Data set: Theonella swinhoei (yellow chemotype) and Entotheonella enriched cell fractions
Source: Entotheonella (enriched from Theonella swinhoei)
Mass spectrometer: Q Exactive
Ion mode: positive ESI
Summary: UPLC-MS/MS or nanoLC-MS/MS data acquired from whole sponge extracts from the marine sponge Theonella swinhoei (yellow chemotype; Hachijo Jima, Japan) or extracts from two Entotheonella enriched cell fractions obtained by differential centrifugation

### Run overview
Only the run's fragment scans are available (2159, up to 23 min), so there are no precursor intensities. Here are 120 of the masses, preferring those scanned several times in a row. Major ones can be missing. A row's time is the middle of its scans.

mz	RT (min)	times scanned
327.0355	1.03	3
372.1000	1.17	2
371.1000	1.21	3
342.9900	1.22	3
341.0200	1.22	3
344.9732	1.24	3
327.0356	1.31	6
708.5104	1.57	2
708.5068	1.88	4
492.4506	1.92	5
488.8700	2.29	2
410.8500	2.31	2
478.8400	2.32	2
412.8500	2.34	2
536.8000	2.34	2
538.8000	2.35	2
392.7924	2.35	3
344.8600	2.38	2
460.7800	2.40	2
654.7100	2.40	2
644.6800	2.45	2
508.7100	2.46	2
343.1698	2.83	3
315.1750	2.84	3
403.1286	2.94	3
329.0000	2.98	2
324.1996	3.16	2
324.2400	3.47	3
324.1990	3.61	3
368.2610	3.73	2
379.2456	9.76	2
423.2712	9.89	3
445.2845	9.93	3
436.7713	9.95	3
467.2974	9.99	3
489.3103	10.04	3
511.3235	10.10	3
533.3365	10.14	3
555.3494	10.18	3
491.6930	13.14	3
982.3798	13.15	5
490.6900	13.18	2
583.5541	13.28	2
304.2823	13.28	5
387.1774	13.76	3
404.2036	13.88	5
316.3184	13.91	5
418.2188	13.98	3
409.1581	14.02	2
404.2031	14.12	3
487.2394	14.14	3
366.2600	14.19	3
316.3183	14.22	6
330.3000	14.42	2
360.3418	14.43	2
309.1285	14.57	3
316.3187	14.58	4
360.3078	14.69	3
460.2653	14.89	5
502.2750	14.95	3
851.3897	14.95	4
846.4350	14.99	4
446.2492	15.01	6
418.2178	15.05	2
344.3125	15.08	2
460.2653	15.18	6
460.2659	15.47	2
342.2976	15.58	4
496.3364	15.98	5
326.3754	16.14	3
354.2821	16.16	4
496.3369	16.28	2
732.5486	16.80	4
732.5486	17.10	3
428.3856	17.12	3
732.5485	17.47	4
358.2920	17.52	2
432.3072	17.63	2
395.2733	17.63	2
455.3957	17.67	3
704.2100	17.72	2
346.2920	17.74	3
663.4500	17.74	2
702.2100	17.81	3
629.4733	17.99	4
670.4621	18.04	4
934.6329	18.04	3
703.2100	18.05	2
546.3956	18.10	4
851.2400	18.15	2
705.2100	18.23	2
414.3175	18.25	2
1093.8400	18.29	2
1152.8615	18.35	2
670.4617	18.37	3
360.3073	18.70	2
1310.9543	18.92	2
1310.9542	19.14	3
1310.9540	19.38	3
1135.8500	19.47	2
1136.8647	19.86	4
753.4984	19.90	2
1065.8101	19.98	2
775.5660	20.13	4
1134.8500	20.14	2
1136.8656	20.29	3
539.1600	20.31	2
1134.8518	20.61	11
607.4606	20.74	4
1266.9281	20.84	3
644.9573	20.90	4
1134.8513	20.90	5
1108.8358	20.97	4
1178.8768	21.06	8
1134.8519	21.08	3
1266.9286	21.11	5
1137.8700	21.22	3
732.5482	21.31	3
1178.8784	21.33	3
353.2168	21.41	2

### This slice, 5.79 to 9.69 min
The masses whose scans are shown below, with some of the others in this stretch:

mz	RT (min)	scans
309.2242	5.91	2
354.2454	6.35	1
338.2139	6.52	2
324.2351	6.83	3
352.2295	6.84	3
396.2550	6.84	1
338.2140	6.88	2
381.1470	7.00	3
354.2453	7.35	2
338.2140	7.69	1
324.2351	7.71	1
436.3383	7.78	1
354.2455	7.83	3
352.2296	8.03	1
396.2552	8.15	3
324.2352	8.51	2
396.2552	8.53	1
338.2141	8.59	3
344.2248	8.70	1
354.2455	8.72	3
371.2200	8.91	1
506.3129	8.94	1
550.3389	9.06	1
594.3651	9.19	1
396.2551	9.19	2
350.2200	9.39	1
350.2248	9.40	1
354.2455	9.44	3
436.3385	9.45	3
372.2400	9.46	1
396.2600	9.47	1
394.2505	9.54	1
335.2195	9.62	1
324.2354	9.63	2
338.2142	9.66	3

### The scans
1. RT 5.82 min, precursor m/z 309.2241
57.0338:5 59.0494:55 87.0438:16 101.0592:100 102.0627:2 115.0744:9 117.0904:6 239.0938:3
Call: C15H33O6+; most likely C15H32O6 as [M+H]+. No structure assigned. Class: Organooxygen compounds.
Peak formulas, by exact mass: 117.0904 C6H13O2+; 115.0744 C6H11O2+; 101.0592 C5H9O2+; 87.0438 C4H7O2+; 59.0494 C3H7O+; 57.0338 C3H5O+
Possible structures for C15H32O6 [M+H]+ (probability): PPG (5), CC(O)COC(C)COC(C)COC(C)COC(C)CO, p=0.08; CC(O)COC(C)COCC(C)OCC(C)OCC(C)O, p=0.04; other, p=0.88

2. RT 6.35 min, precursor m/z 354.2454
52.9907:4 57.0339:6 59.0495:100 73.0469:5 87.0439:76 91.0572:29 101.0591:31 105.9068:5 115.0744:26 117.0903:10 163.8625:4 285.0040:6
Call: Ion formula probably C16H36NO7+.
Peak formulas, by exact mass: 117.0903 C6H13O2+; 115.0744 C6H11O2+; 101.0591 C5H9O2+; 87.0439 C4H7O2+; 59.0495 C3H7O+; 57.0339 C3H5O+

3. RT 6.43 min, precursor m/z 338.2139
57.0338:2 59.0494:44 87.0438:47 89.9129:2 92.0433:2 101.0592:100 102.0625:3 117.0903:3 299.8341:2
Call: Ion formula probably C15H32NO7+.
Peak formulas, by exact mass: 101.0592 C5H9O2+; 87.0438 C4H7O2+; 59.0494 C3H7O+
Possible structures for C15H28O7 [M+NH4]+ (probability): 2-[2-[2-(2-acetyloxypropoxy)propoxy]propoxy]ethyl acetate, CC(=O)OCCOCC(C)OCC(C)OCC(C)OC(C)=O, p=0.15; other, p=0.85

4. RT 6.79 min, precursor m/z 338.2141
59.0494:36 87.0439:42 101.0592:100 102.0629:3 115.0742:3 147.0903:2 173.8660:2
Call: Ion formula probably C15H32NO7+.
Peak formulas, by exact mass: 101.0592 C5H9O2+; 87.0439 C4H7O2+; 59.0494 C3H7O+
Possible structures for C15H28O7 [M+NH4]+ (probability): 2-[2-[2-(2-acetyloxypropoxy)propoxy]propoxy]ethyl acetate, CC(=O)OCCOCC(C)OCC(C)OCC(C)OC(C)=O, p=0.15; other, p=0.85

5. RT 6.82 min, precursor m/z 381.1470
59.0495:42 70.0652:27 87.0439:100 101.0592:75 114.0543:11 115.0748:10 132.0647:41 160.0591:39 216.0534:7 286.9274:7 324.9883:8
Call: [M+H]+ of C14H24N2O10; best candidate, uncertain: EGTA, O=C(O)CN(CCOCCOCCN(CC(=O)O)CC(=O)O)CC(=O)O.
Peak formulas, by exact mass: 160.0591 C6H10NO4+; 132.0647 C5H10NO3+; 115.0748 C6H11O2+; 114.0543 C5H8NO2+; 101.0592 C5H9O2+; 87.0439 C4H7O2+; 70.0652 C4H8N+; 59.0495 C3H7O+
Possible structures for C14H24N2O10 [M+H]+ (probability): EGTA, O=C(O)CN(CCOCCOCCN(CC(=O)O)CC(=O)O)CC(=O)O, p=0.57; CC(=O)ON(CCOCCOCCN(OC(C)=O)OC(C)=O)OC(C)=O, p=0.07; other, p=0.36

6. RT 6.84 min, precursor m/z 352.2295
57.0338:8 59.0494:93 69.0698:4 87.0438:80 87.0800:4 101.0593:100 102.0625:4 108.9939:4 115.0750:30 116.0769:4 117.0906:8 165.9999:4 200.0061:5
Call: Candidate ion formulas, none certain: C16H34NO7+, score 0.84. If right, neutral C16H30O7, [M+NH4]+. Under C16H34NO7+: fragments: 117.0906 C6H13O2+, 115.0750 C6H11O2+, 101.0593 C5H9O2+, 87.0800 C5H11O+, 87.0438 C4H7O2+, 59.0494 C3H7O+, 57.0338 C3H5O+. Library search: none.

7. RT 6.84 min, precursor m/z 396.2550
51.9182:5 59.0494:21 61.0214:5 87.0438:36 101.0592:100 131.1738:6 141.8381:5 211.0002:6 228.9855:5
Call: Fragments with one fitting formula: 101.0592 C5H9O2+, 87.0438 C4H7O2+, 59.0494 C3H7O+. Candidate ion formulas, none certain: C18H38NO8+, score 0.49. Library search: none.

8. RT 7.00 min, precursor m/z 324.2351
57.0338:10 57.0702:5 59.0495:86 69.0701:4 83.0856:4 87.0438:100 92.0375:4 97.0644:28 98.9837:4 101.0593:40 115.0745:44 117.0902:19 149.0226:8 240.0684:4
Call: C15H34NO6+; most likely C15H30O6 as [M+NH4]+. No structure assigned.
Peak formulas, by exact mass: 117.0902 C6H13O2+; 115.0745 C6H11O2+; 101.0593 C5H9O2+; 97.0644 C6H9O+; 87.0438 C4H7O2+; 83.0856 C6H11+; 69.0701 C5H9+; 59.0495 C3H7O+; 57.0702 C4H9+; 57.0338 C3H5O+

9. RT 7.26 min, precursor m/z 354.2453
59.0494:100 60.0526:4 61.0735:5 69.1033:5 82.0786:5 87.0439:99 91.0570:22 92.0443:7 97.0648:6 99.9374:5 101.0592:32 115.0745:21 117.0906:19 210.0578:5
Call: C16H36NO7+; most likely C16H32O7 as [M+NH4]+. No structure assigned.
Peak formulas, by exact mass: 117.0906 C6H13O2+; 115.0745 C6H11O2+; 101.0592 C5H9O2+; 97.0648 C6H9O+; 87.0439 C4H7O2+; 59.0494 C3H7O+

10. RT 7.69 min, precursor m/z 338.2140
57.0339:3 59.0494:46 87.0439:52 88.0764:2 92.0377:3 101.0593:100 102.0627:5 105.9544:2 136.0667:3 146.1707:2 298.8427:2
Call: Ion formula probably C15H32NO7+.
Peak formulas, by exact mass: 101.0593 C5H9O2+; 87.0439 C4H7O2+; 59.0494 C3H7O+
Possible structures for C15H28O7 [M+NH4]+ (probability): 2-[2-[2-(2-acetyloxypropoxy)propoxy]propoxy]ethyl acetate, CC(=O)OCCOCC(C)OCC(C)OCC(C)OC(C)=O, p=0.15; other, p=0.85

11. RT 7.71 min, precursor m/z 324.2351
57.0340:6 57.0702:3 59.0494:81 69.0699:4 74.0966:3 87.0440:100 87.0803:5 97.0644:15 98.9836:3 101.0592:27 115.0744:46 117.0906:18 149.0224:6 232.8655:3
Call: C15H34NO6+; most likely C15H30O6 as [M+NH4]+. No structure assigned.
Peak formulas, by exact mass: 117.0906 C6H13O2+; 115.0744 C6H11O2+; 101.0592 C5H9O2+; 97.0644 C6H9O+; 87.0803 C5H11O+; 87.0440 C4H7O2+; 59.0494 C3H7O+; 57.0340 C3H5O+

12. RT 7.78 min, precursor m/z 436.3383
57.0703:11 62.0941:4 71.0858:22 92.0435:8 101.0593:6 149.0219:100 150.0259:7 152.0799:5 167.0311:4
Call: C26H46NO4+; most likely C26H42O4 as [M+NH4]+. No structure assigned. Class: Benzene and substituted derivatives.
Peak formulas, by exact mass: 149.0219 C8H5O3+; 101.0593 C5H9O2+; 71.0858 C5H11+; 57.0703 C4H9+
Possible structures for C26H42O4 [M+NH4]+ (probability): Dinonyl phthalate, CCCCCCCCCOC(=O)c1ccccc1C(=O)OCCCCCCCCC, p=0.11; Octyl decyl phthalate, CCCCCCCCCCOC(=O)c1ccccc1C(=O)OCCCCCCCC, p=0.05; 1-O-heptyl 2-O-undecyl benzene-1,2-dicarboxylate, CCCCCCCCCCCOC(=O)c1ccccc1C(=O)OCCCCCCC, p=0.04; bis(2-ethylheptyl) benzene-1,2-dicarboxylate, CCCCCC(CC)COC(=O)c1ccccc1C(=O)OCC(CC)CCCCC, p=0.03; other, p=0.77

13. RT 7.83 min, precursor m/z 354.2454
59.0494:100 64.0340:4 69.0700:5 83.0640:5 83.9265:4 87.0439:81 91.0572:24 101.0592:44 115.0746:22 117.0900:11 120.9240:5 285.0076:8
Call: C16H36NO7+; most likely C16H32O7 as [M+NH4]+. No structure assigned.
Peak formulas, by exact mass: 117.0900 C6H13O2+; 115.0746 C6H11O2+; 101.0592 C5H9O2+; 87.0439 C4H7O2+; 69.0700 C5H9+; 59.0494 C3H7O+

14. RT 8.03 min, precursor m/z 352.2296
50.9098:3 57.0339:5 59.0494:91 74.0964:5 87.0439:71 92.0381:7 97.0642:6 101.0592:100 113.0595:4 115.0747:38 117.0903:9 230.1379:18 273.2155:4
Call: Candidate ion formulas, none certain: C16H34NO7+, score 0.79. If right, neutral C16H30O7, [M+NH4]+. Under C16H34NO7+: peaks explained: 117.0903 C6H13O2+, 115.0747 C6H11O2+, 101.0592 C5H9O2+, 97.0642 C6H9O+, 87.0439 C4H7O2+, 59.0494 C3H7O+, 57.0339 C3H5O+. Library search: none.

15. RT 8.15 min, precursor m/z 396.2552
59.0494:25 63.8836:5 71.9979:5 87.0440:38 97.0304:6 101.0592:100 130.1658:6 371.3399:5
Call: Candidate ion formulas, none certain: C18H38NO8+, score 0.55. If right, neutral C18H34O8, [M+NH4]+. Under C18H38NO8+: fragments: 101.0592 C5H9O2+, 87.0440 C4H7O2+, 59.0494 C3H7O+. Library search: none.

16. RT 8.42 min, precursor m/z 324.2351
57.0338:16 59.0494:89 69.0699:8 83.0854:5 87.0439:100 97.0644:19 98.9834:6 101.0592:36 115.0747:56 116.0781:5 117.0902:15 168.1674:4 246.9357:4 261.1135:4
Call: C15H34NO6+; most likely C15H30O6 as [M+NH4]+. No structure assigned.
Peak formulas, by exact mass: 117.0902 C6H13O2+; 115.0747 C6H11O2+; 101.0592 C5H9O2+; 97.0644 C6H9O+; 87.0439 C4H7O2+; 83.0854 C6H11+; 69.0699 C5H9+; 59.0494 C3H7O+; 57.0338 C3H5O+

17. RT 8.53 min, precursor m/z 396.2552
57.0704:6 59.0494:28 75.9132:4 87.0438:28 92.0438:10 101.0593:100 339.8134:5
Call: Candidate ion formulas, none certain: C18H38NO8+, score 0.57. If right, neutral C18H34O8, [M+NH4]+. Under C18H38NO8+: assigned ions: 101.0593 C5H9O2+, 87.0438 C4H7O2+, 59.0494 C3H7O+, 57.0704 C4H9+. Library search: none.

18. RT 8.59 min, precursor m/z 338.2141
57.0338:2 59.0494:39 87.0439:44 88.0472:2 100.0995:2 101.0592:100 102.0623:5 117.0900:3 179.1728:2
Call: Ion formula probably C15H32NO7+.
Peak formulas, by exact mass: 101.0592 C5H9O2+; 87.0439 C4H7O2+; 59.0494 C3H7O+
Possible structures for C15H28O7 [M+NH4]+ (probability): 2-[2-[2-(2-acetyloxypropoxy)propoxy]propoxy]ethyl acetate, CC(=O)OCCOCC(C)OCC(C)OCC(C)OC(C)=O, p=0.15; other, p=0.85

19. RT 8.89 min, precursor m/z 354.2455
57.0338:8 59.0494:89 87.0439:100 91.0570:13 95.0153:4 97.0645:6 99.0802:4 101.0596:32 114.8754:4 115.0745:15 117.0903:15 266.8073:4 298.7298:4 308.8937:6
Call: Ion formula probably C16H36NO7+.
Peak formulas, by exact mass: 117.0903 C6H13O2+; 115.0745 C6H11O2+; 101.0596 C5H9O2+; 97.0645 C6H9O+; 87.0439 C4H7O2+; 59.0494 C3H7O+; 57.0338 C3H5O+

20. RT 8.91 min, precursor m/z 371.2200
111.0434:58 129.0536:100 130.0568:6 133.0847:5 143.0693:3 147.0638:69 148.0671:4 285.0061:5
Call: Fragments with one fitting formula: 129.0536 C6H9O3+, 111.0434 C6H7O2+. Candidate ion formulas, none certain: C23H31O4+, score 0.28. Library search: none.

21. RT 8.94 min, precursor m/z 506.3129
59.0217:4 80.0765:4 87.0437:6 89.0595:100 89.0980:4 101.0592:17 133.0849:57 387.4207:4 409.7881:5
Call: C21H48NO12+; most likely C21H44O12 as [M+NH4]+. No structure assigned.
Peak formulas, by exact mass: 133.0849 C6H13O3+; 101.0592 C5H9O2+; 89.0595 C4H9O2+; 87.0437 C4H7O2+
Possible structures for C21H44O12 [M+NH4]+ (probability): OCCOCCOCCOCCOCCOCC(O)COCCOCCOCCOCCO (in silico), p=0.06; OCCOCCOCCOCCOCCOCCOCC(O)COCCOCCOCCO (in silico), p=0.06; other, p=0.88

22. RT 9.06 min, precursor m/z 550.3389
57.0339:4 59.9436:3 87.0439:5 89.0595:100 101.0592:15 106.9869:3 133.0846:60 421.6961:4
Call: [M+NH4]+ of C23H48O13; a weak lead is OCCOCCOCCOCC(COCCOCCO)(COCCOCCO)COCCOCCO or something close to it.
Peak formulas, by exact mass: 133.0846 C6H13O3+; 101.0592 C5H9O2+; 89.0595 C4H9O2+; 87.0439 C4H7O2+

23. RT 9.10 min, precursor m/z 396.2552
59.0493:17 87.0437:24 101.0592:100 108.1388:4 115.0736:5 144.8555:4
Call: Candidate ion formulas, none certain: C18H38NO8+, score 0.52; C22H38NO3S+, score 0.09. If right, neutral C18H34O8, [M+NH4]+. Under C18H38NO8+: assigned product ions: 115.0736 C6H11O2+, 101.0592 C5H9O2+, 87.0437 C4H7O2+, 59.0493 C3H7O+. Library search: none.

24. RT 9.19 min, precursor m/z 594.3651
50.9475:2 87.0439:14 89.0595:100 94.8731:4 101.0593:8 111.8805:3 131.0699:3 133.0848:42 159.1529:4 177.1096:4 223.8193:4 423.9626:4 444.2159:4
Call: C25H56NO14+; most likely C25H52O14 as [M+NH4]+. No structure assigned.
Peak formulas, by exact mass: 133.0848 C6H13O3+; 101.0593 C5H9O2+; 89.0595 C4H9O2+; 87.0439 C4H7O2+
Possible structures for C25H52O14 [M+NH4]+ (probability): OCCOCCOCCOCCOCCOCCOCC(O)COCCOCCOCCOCCOCCO (in silico), p=0.07; OCCOCCOCCOCCOCCOCCOCCOCCOCCOCCOCCOCC(O)CO (in silico), p=0.05; COC(O)COCCOCCOCCOCCOCCOCCOCCOCCOCCOCCOCCO, p=0.04; OCCOCCOCCOCCOCCOCCOCCOCC(O)COCCOCCOCCOCCO (in silico), p=0.03; other, p=0.81

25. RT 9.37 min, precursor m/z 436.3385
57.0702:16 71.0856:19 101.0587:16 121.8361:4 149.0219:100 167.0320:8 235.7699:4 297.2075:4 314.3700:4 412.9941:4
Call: Likely Diisononyl phthalate, CC(C)CCCCCCOC(=O)c1ccccc1C(=O)OCCCCCCC(C)C or a close isomer (C26H42O4, [M+NH4]+). Class: Benzene and substituted derivatives.
Peak formulas, by exact mass: 167.0320 C8H7O4+; 149.0219 C8H5O3+; 101.0587 C5H9O2+; 71.0856 C5H11+; 57.0702 C4H9+
Possible structures for C26H42O4 [M+NH4]+ (probability): Diisononyl phthalate, CC(C)CCCCCCOC(=O)c1ccccc1C(=O)OCCCCCCC(C)C, p=0.40; Bis(3,5,5-trimethylhexyl) phthalate, CC(CCOC(=O)c1ccccc1C(=O)OCCC(C)CC(C)(C)C)CC(C)(C)C, p=0.06; Dinonyl phthalate, CCCCCCCCCOC(=O)c1ccccc1C(=O)OCCCCCCCCC, p=0.04; other, p=0.50

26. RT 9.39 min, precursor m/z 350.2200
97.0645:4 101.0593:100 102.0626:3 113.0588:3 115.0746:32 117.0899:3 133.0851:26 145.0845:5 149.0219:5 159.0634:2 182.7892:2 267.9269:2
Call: Fragments with one fitting formula: 133.0851 C6H13O3+, 115.0746 C6H11O2+, 101.0593 C5H9O2+. Commonly read as 133.0851 (polyethylene glycol unit), though other structures fit. No formula scored well. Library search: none.

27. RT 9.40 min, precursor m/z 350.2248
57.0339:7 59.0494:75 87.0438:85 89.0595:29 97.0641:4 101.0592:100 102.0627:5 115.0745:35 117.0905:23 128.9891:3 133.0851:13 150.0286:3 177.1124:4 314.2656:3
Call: Fragments with one fitting formula: 133.0851 C6H13O3+, 117.0905 C6H13O2+, 115.0745 C6H11O2+, 101.0592 C5H9O2+, 89.0595 C4H9O2+, 87.0438 C4H7O2+, 59.0494 C3H7O+. Commonly read as 89.0595 (polyethylene glycol unit), though other structures fit. Candidate ion formulas, none certain: C15H32N3O6+, score 0.25. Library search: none.

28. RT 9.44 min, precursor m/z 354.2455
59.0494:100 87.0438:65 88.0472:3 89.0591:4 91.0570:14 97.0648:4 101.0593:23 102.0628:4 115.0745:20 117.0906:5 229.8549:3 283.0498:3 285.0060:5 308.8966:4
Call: C16H36NO7+; most likely C16H32O7 as [M+NH4]+. No structure assigned.
Peak formulas, by exact mass: 117.0906 C6H13O2+; 115.0745 C6H11O2+; 101.0593 C5H9O2+; 97.0648 C6H9O+; 89.0591 C4H9O2+; 87.0438 C4H7O2+; 59.0494 C3H7O+

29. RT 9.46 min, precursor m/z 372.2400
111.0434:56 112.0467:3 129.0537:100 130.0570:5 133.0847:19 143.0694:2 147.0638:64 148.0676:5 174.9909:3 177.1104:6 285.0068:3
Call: Fragments with one fitting formula: 129.0537 C6H9O3+, 111.0434 C6H7O2+. No formula scored well. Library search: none.

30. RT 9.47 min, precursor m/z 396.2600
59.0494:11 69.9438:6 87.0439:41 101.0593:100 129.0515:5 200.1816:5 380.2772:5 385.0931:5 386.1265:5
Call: Fragments with one fitting formula: 101.0593 C5H9O2+, 87.0439 C4H7O2+, 59.0494 C3H7O+. No formula scored well. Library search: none.

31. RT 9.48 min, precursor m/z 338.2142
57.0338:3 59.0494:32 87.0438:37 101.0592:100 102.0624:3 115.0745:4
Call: Ion formula probably C15H32NO7+.
Peak formulas, by exact mass: 101.0592 C5H9O2+; 87.0438 C4H7O2+; 59.0494 C3H7O+
Possible structures for C15H28O7 [M+NH4]+ (probability): 2-[2-[2-(2-acetyloxypropoxy)propoxy]propoxy]ethyl acetate, CC(=O)OCCOCC(C)OCC(C)OCC(C)OC(C)=O, p=0.15; other, p=0.85

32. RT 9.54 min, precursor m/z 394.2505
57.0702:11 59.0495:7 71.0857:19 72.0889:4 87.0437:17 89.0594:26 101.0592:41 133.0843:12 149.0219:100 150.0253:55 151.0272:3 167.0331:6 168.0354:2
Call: Fragments with one fitting formula: 101.0592 C5H9O2+, 89.0594 C4H9O2+, 87.0437 C4H7O2+, 71.0857 C5H11+, 59.0495 C3H7O+. Commonly read as 89.0594 (polyethylene glycol unit), though other structures fit. No formula scored well. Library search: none.

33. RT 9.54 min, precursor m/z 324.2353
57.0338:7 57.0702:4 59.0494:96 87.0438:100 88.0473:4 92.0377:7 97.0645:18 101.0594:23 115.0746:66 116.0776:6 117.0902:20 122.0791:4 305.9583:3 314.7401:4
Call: C15H34NO6+; most likely C15H30O6 as [M+NH4]+. No structure assigned.
Peak formulas, by exact mass: 117.0902 C6H13O2+; 115.0746 C6H11O2+; 101.0594 C5H9O2+; 97.0645 C6H9O+; 87.0438 C4H7O2+; 59.0494 C3H7O+; 57.0338 C3H5O+

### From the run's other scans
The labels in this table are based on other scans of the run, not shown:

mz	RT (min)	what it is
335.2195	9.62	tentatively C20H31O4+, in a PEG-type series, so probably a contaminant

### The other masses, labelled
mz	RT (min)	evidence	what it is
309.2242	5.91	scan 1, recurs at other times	probably C15H32O6 [M+H]+ (perhaps background, or a peak's tail)
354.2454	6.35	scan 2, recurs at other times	tentatively C16H36NO7+ (perhaps background, or a peak's tail)
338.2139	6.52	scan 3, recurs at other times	tentatively C15H32NO7+ (perhaps background, or a peak's tail)
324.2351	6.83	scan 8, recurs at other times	probably C15H30O6 [M+NH4]+ (perhaps background, or a peak's tail)
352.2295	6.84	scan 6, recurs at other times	unlabelled (perhaps background, or a peak's tail)
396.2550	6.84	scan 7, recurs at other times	unlabelled (perhaps background, or a peak's tail)
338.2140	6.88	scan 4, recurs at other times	tentatively C15H32NO7+ (perhaps background, or a peak's tail)
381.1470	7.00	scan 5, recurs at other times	tentatively EGTA, C14H24N2O10 [M+H]+, usually a lab contaminant (perhaps background, or a peak's tail)
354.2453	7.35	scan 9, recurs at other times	probably C16H32O7 [M+NH4]+ (perhaps background, or a peak's tail)
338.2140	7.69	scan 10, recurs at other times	tentatively C15H32NO7+ (perhaps background, or a peak's tail)
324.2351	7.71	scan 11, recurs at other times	probably C15H30O6 [M+NH4]+ (perhaps background, or a peak's tail)
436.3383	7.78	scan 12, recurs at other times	probably C26H42O4 [M+NH4]+ (perhaps background, or a peak's tail)
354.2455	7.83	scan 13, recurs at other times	probably C16H32O7 [M+NH4]+ (perhaps background, or a peak's tail)
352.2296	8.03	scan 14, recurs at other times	unlabelled (perhaps background, or a peak's tail)
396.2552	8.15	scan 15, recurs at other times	unlabelled (perhaps background, or a peak's tail)
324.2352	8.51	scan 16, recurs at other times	probably C15H30O6 [M+NH4]+ (perhaps background, or a peak's tail)
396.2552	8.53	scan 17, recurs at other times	unlabelled (perhaps background, or a peak's tail)
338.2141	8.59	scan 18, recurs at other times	tentatively C15H32NO7+ (perhaps background, or a peak's tail)
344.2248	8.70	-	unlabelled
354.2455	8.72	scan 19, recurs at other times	tentatively C16H36NO7+ (perhaps background, or a peak's tail)
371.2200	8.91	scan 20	unlabelled
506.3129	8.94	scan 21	probably C21H44O12 [M+NH4]+
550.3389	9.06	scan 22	tentatively OCCOCCOCCOCC(COCCOCCO)(COCCOCCO)COCCOCCO or an isomer, C23H48O13 [M+NH4]+, usually a lab contaminant
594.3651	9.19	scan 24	probably C25H52O14 [M+NH4]+
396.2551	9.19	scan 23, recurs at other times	unlabelled (perhaps background, or a peak's tail)
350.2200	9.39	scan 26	unlabelled
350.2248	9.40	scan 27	unlabelled
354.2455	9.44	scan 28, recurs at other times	probably C16H32O7 [M+NH4]+ (perhaps background, or a peak's tail)
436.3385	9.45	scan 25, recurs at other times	likely Diisononyl phthalate or an isomer, C26H42O4 [M+NH4]+, usually a lab contaminant (perhaps background, or a peak's tail)
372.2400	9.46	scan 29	unlabelled
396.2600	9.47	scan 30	unlabelled
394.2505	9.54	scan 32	unlabelled
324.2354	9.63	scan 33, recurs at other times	probably C15H30O6 [M+NH4]+ (perhaps background, or a peak's tail)
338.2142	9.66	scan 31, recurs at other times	tentatively C15H32NO7+ (perhaps background, or a peak's tail)